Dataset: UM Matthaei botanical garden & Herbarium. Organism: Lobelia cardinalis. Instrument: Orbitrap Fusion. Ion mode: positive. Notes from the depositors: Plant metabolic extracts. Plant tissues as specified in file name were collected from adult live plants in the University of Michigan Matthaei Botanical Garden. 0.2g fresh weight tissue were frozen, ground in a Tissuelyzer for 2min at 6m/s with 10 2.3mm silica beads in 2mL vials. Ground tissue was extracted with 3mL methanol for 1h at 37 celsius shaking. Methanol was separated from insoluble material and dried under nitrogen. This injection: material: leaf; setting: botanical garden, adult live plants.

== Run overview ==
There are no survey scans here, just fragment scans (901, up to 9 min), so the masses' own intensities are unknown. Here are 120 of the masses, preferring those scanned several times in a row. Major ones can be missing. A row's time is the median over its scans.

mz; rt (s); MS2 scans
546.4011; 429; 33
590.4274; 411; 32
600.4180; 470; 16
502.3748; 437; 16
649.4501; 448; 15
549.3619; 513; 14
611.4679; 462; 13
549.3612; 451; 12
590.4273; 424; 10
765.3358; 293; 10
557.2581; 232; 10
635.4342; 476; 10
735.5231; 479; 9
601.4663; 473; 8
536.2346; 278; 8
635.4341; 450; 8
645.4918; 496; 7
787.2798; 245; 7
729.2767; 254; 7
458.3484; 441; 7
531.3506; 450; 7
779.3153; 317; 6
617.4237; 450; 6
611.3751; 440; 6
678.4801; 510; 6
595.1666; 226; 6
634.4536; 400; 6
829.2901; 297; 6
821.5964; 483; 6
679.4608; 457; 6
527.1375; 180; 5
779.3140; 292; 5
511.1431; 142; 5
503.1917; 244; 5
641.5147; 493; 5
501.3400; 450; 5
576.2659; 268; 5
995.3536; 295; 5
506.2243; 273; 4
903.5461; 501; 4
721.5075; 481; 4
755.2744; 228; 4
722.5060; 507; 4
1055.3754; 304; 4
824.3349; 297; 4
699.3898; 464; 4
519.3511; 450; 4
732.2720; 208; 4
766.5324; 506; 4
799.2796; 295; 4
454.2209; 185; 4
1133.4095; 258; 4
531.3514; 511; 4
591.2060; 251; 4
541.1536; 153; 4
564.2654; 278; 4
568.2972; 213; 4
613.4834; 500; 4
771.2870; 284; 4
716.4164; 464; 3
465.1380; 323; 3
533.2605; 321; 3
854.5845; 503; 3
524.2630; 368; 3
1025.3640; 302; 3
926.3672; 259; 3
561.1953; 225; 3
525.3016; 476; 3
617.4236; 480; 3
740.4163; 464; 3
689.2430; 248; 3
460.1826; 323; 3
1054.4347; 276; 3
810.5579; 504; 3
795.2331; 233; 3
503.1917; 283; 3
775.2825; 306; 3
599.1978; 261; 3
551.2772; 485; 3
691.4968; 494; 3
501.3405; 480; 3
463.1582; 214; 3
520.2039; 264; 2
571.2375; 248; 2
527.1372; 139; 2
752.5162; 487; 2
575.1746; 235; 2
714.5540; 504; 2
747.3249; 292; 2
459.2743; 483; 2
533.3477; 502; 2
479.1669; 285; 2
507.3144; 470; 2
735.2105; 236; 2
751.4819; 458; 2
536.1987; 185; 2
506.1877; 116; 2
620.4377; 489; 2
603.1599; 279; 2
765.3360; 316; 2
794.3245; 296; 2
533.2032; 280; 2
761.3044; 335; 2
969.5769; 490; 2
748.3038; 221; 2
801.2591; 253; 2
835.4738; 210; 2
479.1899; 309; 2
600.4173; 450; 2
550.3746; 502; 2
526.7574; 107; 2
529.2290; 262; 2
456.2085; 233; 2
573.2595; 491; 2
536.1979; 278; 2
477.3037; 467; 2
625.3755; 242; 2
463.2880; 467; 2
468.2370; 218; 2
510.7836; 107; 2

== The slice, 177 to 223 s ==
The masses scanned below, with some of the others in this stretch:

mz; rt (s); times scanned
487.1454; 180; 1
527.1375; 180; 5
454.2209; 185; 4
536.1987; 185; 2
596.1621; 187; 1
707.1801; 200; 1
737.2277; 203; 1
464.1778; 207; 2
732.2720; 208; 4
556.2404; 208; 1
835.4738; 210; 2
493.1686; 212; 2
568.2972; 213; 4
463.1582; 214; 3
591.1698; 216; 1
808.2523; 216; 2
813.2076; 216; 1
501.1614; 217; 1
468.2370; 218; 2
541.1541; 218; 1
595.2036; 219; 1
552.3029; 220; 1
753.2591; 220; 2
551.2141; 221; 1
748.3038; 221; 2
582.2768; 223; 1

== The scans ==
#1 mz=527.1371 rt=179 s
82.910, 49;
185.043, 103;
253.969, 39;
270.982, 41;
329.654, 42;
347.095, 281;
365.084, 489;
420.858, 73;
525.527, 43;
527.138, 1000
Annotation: Ion C21H28NaO14+, likely [M+Na]+ of C21H28O14; structure open.
Peak formulas, by exact mass: m/z 527.138 C21H28NaO14+ (precursor); m/z 365.084 C15H18NaO9+; m/z 347.095 C12H20NaO10+; m/z 185.043 C6H10NaO5+

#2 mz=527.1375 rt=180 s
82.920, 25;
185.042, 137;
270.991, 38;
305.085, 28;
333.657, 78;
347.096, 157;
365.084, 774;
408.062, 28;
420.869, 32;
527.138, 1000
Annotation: The ion is C21H28NaO14+.
Peak formulas, by exact mass: m/z 527.138 C21H28NaO14+ (precursor); m/z 365.084 C15H18NaO9+; m/z 347.096 C12H20NaO10+; m/z 185.042 C6H10NaO5+

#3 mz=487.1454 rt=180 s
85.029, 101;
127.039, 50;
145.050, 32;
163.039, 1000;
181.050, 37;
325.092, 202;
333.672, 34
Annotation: The ion is C21H27O13+.
Peak formulas, by exact mass: m/z 325.092 C15H17O8+; m/z 163.039 C9H7O3+; m/z 127.039 C6H7O3+; m/z 85.029 C4H5O2+

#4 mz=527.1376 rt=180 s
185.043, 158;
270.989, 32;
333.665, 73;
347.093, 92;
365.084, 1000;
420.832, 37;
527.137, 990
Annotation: The ion is C21H28NaO14+.
Peak formulas, by exact mass: m/z 527.137 C21H28NaO14+ (precursor); m/z 365.084 C15H18NaO9+; m/z 347.093 C12H20NaO10+; m/z 185.043 C6H10NaO5+

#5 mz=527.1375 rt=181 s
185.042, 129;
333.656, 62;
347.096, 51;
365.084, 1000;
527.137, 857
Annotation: The ion is C21H28NaO14+.
Peak formulas, by exact mass: m/z 527.137 C21H28NaO14+ (precursor); m/z 365.084 C15H18NaO9+; m/z 347.096 C12H20NaO10+; m/z 185.042 C6H10NaO5+

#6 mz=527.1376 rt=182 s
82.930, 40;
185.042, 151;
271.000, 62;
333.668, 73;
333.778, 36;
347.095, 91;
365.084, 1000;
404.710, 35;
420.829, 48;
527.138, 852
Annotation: The ion is C21H28NaO14+.
Peak formulas, by exact mass: m/z 527.138 C21H28NaO14+ (precursor); m/z 365.084 C15H18NaO9+; m/z 347.095 C12H20NaO10+; m/z 185.042 C6H10NaO5+

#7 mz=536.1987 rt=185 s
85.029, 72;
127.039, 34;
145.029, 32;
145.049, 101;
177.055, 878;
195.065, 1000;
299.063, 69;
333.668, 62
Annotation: Ion C22H34NO14+, likely [M+NH4]+ of C22H30O14; structure open. Class: Organooxygen compounds.
Peak formulas, by exact mass: m/z 195.065 C10H11O4+; m/z 177.055 C10H9O3+; m/z 145.049 C6H9O4+; m/z 85.029 C4H5O2+
Chance of each structure for C22H30O14 [M+NH4]+: COc1cc(C=CC(=O)O)ccc1OC1OC(COC2OC(CO)C(O)C(O)C2O)C(O)C(O)C1O (in silico) (7%); COc1cc(C=CC(=O)O)ccc1OC1OC(CO)C(OC2OC(CO)C(O)C(O)C2O)C(O)C1O (4%); COc1cc(C=CC(=O)O)ccc1OC1OC(CO)C(O)C(O)C1OC1OC(CO)C(O)C(O)C1O (in silico) (3%); something else (86%)

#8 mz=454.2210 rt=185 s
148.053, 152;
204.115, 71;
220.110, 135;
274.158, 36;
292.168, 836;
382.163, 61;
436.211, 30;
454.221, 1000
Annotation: Neutral losses: C6H10O5 to 292.168. Candidate ion formulas, none certain: C19H37NO9P+ 0.66. Top candidate: [M+H]+ of C19H36NO9P. If C19H37NO9P+: peaks explained: 382.163 C15H29NO8P+, 292.168 C13H27NO4P+, 274.158 C13H25NO3P+, 220.110 C9H19NO3P+.

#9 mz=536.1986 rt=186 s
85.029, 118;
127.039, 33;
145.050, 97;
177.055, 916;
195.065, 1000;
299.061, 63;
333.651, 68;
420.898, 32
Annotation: Ion C22H34NO14+, likely [M+NH4]+ of C22H30O14; structure open. Class: Organooxygen compounds.
Peak formulas, by exact mass: m/z 299.061 C9H15O11+; m/z 195.065 C10H11O4+; m/z 177.055 C10H9O3+; m/z 145.050 C6H9O4+; m/z 85.029 C4H5O2+
Chance of each structure for C22H30O14 [M+NH4]+: COc1cc(C=CC(=O)O)ccc1OC1OC(COC2OC(CO)C(O)C(O)C2O)C(O)C(O)C1O (in silico) (7%); COc1cc(C=CC(=O)O)ccc1OC1OC(CO)C(OC2OC(CO)C(O)C(O)C2O)C(O)C1O (4%); COc1cc(C=CC(=O)O)ccc1OC1OC(CO)C(O)C(O)C1OC1OC(CO)C(O)C(O)C1O (in silico) (3%); something else (86%)

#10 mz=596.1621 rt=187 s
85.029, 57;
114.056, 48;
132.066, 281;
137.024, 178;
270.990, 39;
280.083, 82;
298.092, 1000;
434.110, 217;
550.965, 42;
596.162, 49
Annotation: Neutral losses: C6H10O5 to 434.110. Candidate ion formulas, none certain: C26H30NO15+ 0.75. If C26H30NO15+: assigned product ions: 434.110 C20H20NO10+, 298.092 C13H16NO7+, 280.083 C13H14NO6+, 137.024 C7H5O3+, 85.029 C4H5O2+.

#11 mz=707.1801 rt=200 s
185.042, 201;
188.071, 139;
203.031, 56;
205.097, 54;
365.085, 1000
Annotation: The ion is C30H36NaO18+. Class: Tannins.
Peak formulas, by exact mass: m/z 365.085 C15H18NaO9+; m/z 203.031 C9H8NaO4+; m/z 185.042 C6H10NaO5+

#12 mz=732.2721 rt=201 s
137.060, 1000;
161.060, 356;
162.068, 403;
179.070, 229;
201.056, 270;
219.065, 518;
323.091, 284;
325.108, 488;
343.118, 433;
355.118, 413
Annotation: Ion C32H46NO18+, likely [M+NH4]+ of C32H42O18; structure open.
Peak formulas, by exact mass: m/z 355.118 C20H19O6+; m/z 343.118 C19H19O6+; m/z 325.108 C19H17O5+; m/z 323.091 C19H15O5+; m/z 219.065 C12H11O4+; m/z 201.056 C12H9O3+; m/z 179.070 C10H11O3+; m/z 162.068 C10H10O2+•; m/z 161.060 C10H9O2+; m/z 137.060 C8H9O2+

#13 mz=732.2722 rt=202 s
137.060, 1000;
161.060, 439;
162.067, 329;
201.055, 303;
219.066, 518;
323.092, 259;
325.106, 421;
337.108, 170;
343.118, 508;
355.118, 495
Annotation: Ion C32H46NO18+, likely [M+NH4]+ of C32H42O18; structure open.
Peak formulas, by exact mass: m/z 355.118 C20H19O6+; m/z 343.118 C19H19O6+; m/z 337.108 C20H17O5+; m/z 325.106 C19H17O5+; m/z 323.092 C19H15O5+; m/z 219.066 C12H11O4+; m/z 201.055 C12H9O3+; m/z 162.067 C10H10O2+•; m/z 161.060 C10H9O2+; m/z 137.060 C8H9O2+

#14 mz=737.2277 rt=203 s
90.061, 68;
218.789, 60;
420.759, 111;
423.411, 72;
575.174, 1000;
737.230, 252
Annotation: Ion C32H42NaO18+, likely [M+Na]+ of C32H42O18; structure open. This ion alone may not settle the call.
Peak formulas, by exact mass: m/z 737.230 C32H42NaO18+ (precursor); m/z 575.174 C26H32NaO13+

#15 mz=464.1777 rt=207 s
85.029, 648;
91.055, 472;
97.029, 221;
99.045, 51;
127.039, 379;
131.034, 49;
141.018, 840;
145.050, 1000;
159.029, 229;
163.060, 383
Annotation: Ion C19H30NO12+, likely [M+NH4]+ of C19H26O12; structure open. Class: Organooxygen compounds.
Peak formulas, by exact mass: m/z 163.060 C6H11O5+; m/z 159.029 C6H7O5+; m/z 145.050 C6H9O4+; m/z 141.018 C6H5O4+; m/z 131.034 C5H7O4+; m/z 127.039 C6H7O3+; m/z 99.045 C5H7O2+; m/z 97.029 C5H5O2+; m/z 91.055 C7H7+; m/z 85.029 C4H5O2+

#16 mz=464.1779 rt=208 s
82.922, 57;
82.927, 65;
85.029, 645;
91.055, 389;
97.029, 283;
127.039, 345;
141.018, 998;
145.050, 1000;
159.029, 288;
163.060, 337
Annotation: Ion C19H30NO12+, likely [M+NH4]+ of C19H26O12; structure open. Class: Organooxygen compounds.
Peak formulas, by exact mass: m/z 163.060 C6H11O5+; m/z 159.029 C6H7O5+; m/z 145.050 C6H9O4+; m/z 141.018 C6H5O4+; m/z 127.039 C6H7O3+; m/z 97.029 C5H5O2+; m/z 91.055 C7H7+; m/z 85.029 C4H5O2+

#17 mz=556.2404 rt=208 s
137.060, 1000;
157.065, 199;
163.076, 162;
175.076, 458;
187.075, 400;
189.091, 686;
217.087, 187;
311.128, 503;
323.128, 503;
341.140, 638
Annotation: [M+NH4]+ of C26H34O12; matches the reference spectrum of COc1cc(C(O)C2COC(c3ccc(OC4OC(CO)C(O)C(O)C4O)c(OC)c3)C2CO)ccc1O. Stereochemistry is not determined. Class: Lignans, neolignans and related compounds > Lignan glycosides.
Peak formulas, by exact mass: m/z 217.087 C13H13O3+; m/z 189.091 C12H13O2+; m/z 187.075 C12H11O2+; m/z 175.076 C11H11O2+; m/z 163.076 C10H11O2+; m/z 157.065 C11H9O+; m/z 137.060 C8H9O2+

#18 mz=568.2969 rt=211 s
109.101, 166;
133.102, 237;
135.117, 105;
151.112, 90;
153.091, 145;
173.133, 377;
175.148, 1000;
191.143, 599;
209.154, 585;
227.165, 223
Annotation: Ion C25H46NO13+, likely [M+NH4]+ of C25H42O13; structure open.
Peak formulas, by exact mass: m/z 227.165 C13H23O3+; m/z 209.154 C13H21O2+; m/z 191.143 C13H19O+; m/z 175.148 C13H19+; m/z 173.133 C13H17+; m/z 153.091 C9H13O2+; m/z 151.112 C10H15O+; m/z 135.117 C10H15+; m/z 133.102 C10H13+; m/z 109.101 C8H13+

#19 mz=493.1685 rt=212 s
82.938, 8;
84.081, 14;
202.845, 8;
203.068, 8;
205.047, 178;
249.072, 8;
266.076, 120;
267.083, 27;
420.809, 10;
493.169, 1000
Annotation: Ion C22H30NaO11+, likely [M+Na]+ of C22H30O11; structure open.
Peak formulas, by exact mass: m/z 493.169 C22H30NaO11+ (precursor); m/z 267.083 C11H16NaO6+; m/z 266.076 C11H15NaO6+•; m/z 249.072 C11H14NaO5+; m/z 205.047 C9H10NaO4+; m/z 203.068 C10H12NaO3+
Chance of each structure for C22H30O11 [M+Na]+: COc1cc(C(O)C(CO)Oc2c(OC)cc(C(O)C(O)CO)cc2OC)cc(OC)c1O (in silico) (18%); something else (82%)

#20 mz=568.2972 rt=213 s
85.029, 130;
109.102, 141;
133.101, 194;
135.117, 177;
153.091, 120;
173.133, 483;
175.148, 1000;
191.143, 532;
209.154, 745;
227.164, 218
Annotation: Ion C25H46NO13+, likely [M+NH4]+ of C25H42O13; structure open.
Peak formulas, by exact mass: m/z 227.164 C13H23O3+; m/z 209.154 C13H21O2+; m/z 191.143 C13H19O+; m/z 175.148 C13H19+; m/z 173.133 C13H17+; m/z 153.091 C9H13O2+; m/z 135.117 C10H15+; m/z 133.101 C10H13+; m/z 109.102 C8H13+; m/z 85.029 C4H5O2+

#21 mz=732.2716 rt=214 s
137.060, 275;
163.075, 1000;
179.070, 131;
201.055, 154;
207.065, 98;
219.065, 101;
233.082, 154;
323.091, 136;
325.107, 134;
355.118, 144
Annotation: Ion C32H46NO18+, likely [M+NH4]+ of C32H42O18; structure open.
Peak formulas, by exact mass: m/z 355.118 C20H19O6+; m/z 325.107 C19H17O5+; m/z 323.091 C19H15O5+; m/z 233.082 C13H13O4+; m/z 219.065 C12H11O4+; m/z 207.065 C11H11O4+; m/z 201.055 C12H9O3+; m/z 179.070 C10H11O3+; m/z 163.075 C10H11O2+; m/z 137.060 C8H9O2+

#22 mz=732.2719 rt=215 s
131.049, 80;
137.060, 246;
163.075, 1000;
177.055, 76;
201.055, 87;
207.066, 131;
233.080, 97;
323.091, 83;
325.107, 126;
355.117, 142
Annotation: Ion C32H46NO18+, likely [M+NH4]+ of C32H42O18; structure open.
Peak formulas, by exact mass: m/z 355.117 C20H19O6+; m/z 325.107 C19H17O5+; m/z 323.091 C19H15O5+; m/z 233.080 C13H13O4+; m/z 207.066 C11H11O4+; m/z 201.055 C12H9O3+; m/z 177.055 C10H9O3+; m/z 163.075 C10H11O2+; m/z 137.060 C8H9O2+; m/z 131.049 C9H7O+

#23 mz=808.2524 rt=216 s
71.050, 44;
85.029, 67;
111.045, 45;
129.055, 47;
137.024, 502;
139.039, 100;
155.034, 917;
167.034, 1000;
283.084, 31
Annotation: By mass alone: 139.039 C7H7O3+, 85.029 C4H5O2+.

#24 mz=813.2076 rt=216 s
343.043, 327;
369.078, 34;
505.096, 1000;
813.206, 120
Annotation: Ion formula probably C33H42NaO22+.
Peak formulas, by exact mass: m/z 813.206 C33H42NaO22+ (precursor); m/z 343.043 C15H12NaO8+

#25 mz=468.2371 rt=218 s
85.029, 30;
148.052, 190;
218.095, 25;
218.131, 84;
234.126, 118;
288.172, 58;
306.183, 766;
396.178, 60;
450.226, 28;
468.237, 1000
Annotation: Neutral losses: C6H10O5 to 306.183. Candidate ion formulas, none certain: C20H39NO9P+ 0.54; C19H38N3O8S+ 0.11. Top candidate: [M+H]+ of C20H38NO9P. If C20H39NO9P+: fragment formulas: 396.178 C16H31NO8P+, 306.183 C14H29NO4P+, 288.172 C14H27NO3P+, 234.126 C10H21NO3P+.

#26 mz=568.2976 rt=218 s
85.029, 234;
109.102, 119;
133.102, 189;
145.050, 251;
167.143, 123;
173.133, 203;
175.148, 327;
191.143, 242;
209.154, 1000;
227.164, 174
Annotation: Ion C25H46NO13+, likely [M+NH4]+ of C25H42O13; structure open.
Peak formulas, by exact mass: m/z 227.164 C13H23O3+; m/z 209.154 C13H21O2+; m/z 191.143 C13H19O+; m/z 175.148 C13H19+; m/z 173.133 C13H17+; m/z 167.143 C11H19O+; m/z 145.050 C6H9O4+; m/z 133.102 C10H13+; m/z 109.102 C8H13+; m/z 85.029 C4H5O2+

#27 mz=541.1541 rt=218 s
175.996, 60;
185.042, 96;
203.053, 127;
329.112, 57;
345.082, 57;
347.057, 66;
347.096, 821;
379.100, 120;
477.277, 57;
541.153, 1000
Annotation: Ion C22H30NaO14+, likely [M+Na]+ of C22H30O14; structure open.
Peak formulas, by exact mass: m/z 541.153 C22H30NaO14+ (precursor); m/z 379.100 C16H20NaO9+; m/z 347.096 C12H20NaO10+; m/z 345.082 C14H17O10+; m/z 203.053 C6H12NaO6+; m/z 185.042 C6H10NaO5+
Chance of each structure for C22H30O14 [M+Na]+: 6'-O-beta-D-Glucosylgentiopicroside, C=CC1C2=CCOC(=O)C2=COC1OC1OC(COC2OC(CO)C(O)C(O)C2O)C(O)C(O)C1O (6%); COc1cc(C=CC(=O)O)ccc1OC1OC(CO)C(OC2OC(CO)C(O)C(O)C2O)C(O)C1O (4%); COc1cc(C=CC(=O)O)ccc1OC1OC(COC2OC(CO)C(O)C(O)C2O)C(O)C(O)C1O (in silico) (3%); something else (87%)

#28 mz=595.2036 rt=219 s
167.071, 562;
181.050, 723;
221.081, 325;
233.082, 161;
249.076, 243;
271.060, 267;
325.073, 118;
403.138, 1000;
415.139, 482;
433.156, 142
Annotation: The ion is C28H35O14+. Class: Lignan glycosides.
Peak formulas, by exact mass: m/z 415.139 C22H23O8+; m/z 403.138 C21H23O8+; m/z 271.060 C15H11O5+; m/z 249.076 C13H13O5+; m/z 233.082 C13H13O4+; m/z 221.081 C12H13O4+; m/z 181.050 C9H9O4+; m/z 167.071 C9H11O3+

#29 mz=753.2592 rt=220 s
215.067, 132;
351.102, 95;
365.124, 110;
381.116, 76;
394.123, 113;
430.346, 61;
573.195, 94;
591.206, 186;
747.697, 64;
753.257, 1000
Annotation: Ion C33H46NaO18+, likely [M+Na]+ of C33H46O18; structure open. This ion alone may not settle the call.
Peak formulas, by exact mass: m/z 753.257 C33H46NaO18+ (precursor); m/z 591.206 C27H36NaO13+; m/z 573.195 C27H34NaO12+; m/z 394.123 C17H23NaO9+•; m/z 381.116 C16H22NaO9+; m/z 365.124 C18H21O8+; m/z 351.102 C24H15O3+; m/z 215.067 C11H12NaO3+

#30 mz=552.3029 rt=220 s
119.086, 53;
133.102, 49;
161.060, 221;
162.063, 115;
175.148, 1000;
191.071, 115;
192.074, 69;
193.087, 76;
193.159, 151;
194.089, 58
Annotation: Ion C25H46NO12+, likely [M+NH4]+ of C25H42O12; structure open. A better scan would help confirm this.
Peak formulas, by exact mass: m/z 193.159 C13H21O+; m/z 193.087 C11H13O3+; m/z 191.071 C11H11O3+; m/z 175.148 C13H19+; m/z 161.060 C10H9O2+; m/z 133.102 C10H13+; m/z 119.086 C9H11+
Chance of each structure for C25H42O12 [M+NH4]+: CC1=C(C=CC(C)OC2OC(CO)C(O)C(O)C2O)C(C)(C)CC(OC2OC(CO)C(O)C(O)C2O)C1 (17%); 3-hydroxy-beta-ionol 3-[glucosyl-(1->6)-glucoside], CC1=C(C=CC(C)O)C(C)(C)CC(OC2OC(COC3OC(CO)C(O)C(O)C3O)C(O)C(O)C2O)C1 (4%); something else (79%)

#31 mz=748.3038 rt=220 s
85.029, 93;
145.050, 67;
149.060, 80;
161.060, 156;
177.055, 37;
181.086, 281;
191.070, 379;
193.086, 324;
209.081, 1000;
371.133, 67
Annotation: Comes out with scan 29, and the two masses fit one molecule, C33H46O18, as [M+Na]+ there and [M+NH4]+ here. The ion is then C33H50NO18+.
Peak formulas, by exact mass: m/z 371.133 C17H23O9+; m/z 209.081 C11H13O4+; m/z 193.086 C11H13O3+; m/z 191.070 C11H11O3+; m/z 181.086 C10H13O3+; m/z 161.060 C10H9O2+; m/z 149.060 C9H9O2+; m/z 145.050 C6H9O4+; m/z 85.029 C4H5O2+

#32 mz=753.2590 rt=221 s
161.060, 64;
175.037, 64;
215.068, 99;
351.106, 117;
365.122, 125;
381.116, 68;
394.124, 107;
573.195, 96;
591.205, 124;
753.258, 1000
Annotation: Ion C33H46NaO18+, likely [M+Na]+ of C33H46O18; structure open. This ion alone may not settle the call.
Peak formulas, by exact mass: m/z 753.258 C33H46NaO18+ (precursor); m/z 591.205 C27H36NaO13+; m/z 573.195 C27H34NaO12+; m/z 381.116 C16H22NaO9+; m/z 215.068 C11H12NaO3+; m/z 175.037 C8H8NaO3+; m/z 161.060 C10H9O2+

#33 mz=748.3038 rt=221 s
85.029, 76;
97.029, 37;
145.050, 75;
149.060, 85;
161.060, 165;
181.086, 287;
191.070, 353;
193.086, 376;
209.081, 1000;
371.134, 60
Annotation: Comes out with scan 29, and the two masses fit one molecule, C33H46O18, as [M+Na]+ there and [M+NH4]+ here. So this ion is probably C33H50NO18+.
Peak formulas, by exact mass: m/z 371.134 C17H23O9+; m/z 209.081 C11H13O4+; m/z 193.086 C11H13O3+; m/z 191.070 C11H11O3+; m/z 181.086 C10H13O3+; m/z 161.060 C10H9O2+; m/z 149.060 C9H9O2+; m/z 145.050 C6H9O4+; m/z 85.029 C4H5O2+

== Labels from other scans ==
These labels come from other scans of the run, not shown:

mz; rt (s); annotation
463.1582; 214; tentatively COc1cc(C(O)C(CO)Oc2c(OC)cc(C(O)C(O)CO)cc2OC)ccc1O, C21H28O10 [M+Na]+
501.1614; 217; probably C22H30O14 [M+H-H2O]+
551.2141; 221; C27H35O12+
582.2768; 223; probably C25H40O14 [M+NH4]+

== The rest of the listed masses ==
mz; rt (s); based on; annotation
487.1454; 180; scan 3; C21H27O13+
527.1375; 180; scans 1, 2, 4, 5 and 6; probably C21H28O14 [M+Na]+
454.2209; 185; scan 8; unknown
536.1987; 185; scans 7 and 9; probably C22H30O14 [M+NH4]+
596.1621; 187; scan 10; unknown
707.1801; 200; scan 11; C30H36NaO18+
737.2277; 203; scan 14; probably C32H42O18 [M+Na]+
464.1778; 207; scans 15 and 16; probably C19H26O12 [M+NH4]+
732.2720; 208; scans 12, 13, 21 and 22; probably C32H42O18 [M+NH4]+
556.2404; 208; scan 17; putatively COc1cc(C(O)C2COC(c3ccc(OC4OC(CO)C(O)C(O)C4O)c(OC)c3)C2CO)ccc1O or an isomer, C26H34O12 [M+NH4]+
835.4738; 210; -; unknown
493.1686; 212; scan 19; probably C22H30O11 [M+Na]+
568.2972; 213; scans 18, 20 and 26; probably C25H42O13 [M+NH4]+
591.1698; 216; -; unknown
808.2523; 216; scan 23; unknown
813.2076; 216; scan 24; tentatively C33H42NaO22+
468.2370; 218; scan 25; unknown
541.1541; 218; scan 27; probably C22H30O14 [M+Na]+
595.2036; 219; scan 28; C28H35O14+
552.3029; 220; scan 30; probably C25H42O12 [M+NH4]+
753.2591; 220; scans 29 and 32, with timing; probably [M+Na]+ of the molecule that gives 748.3038 (C33H46O18)
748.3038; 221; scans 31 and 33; probably C33H46O18 [M+NH4]+

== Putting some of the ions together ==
- At 221 s, 2 masses probably come from one molecule, C33H46O18: 748.3038 [M+NH4]+ and 753.2591 [M+Na]+.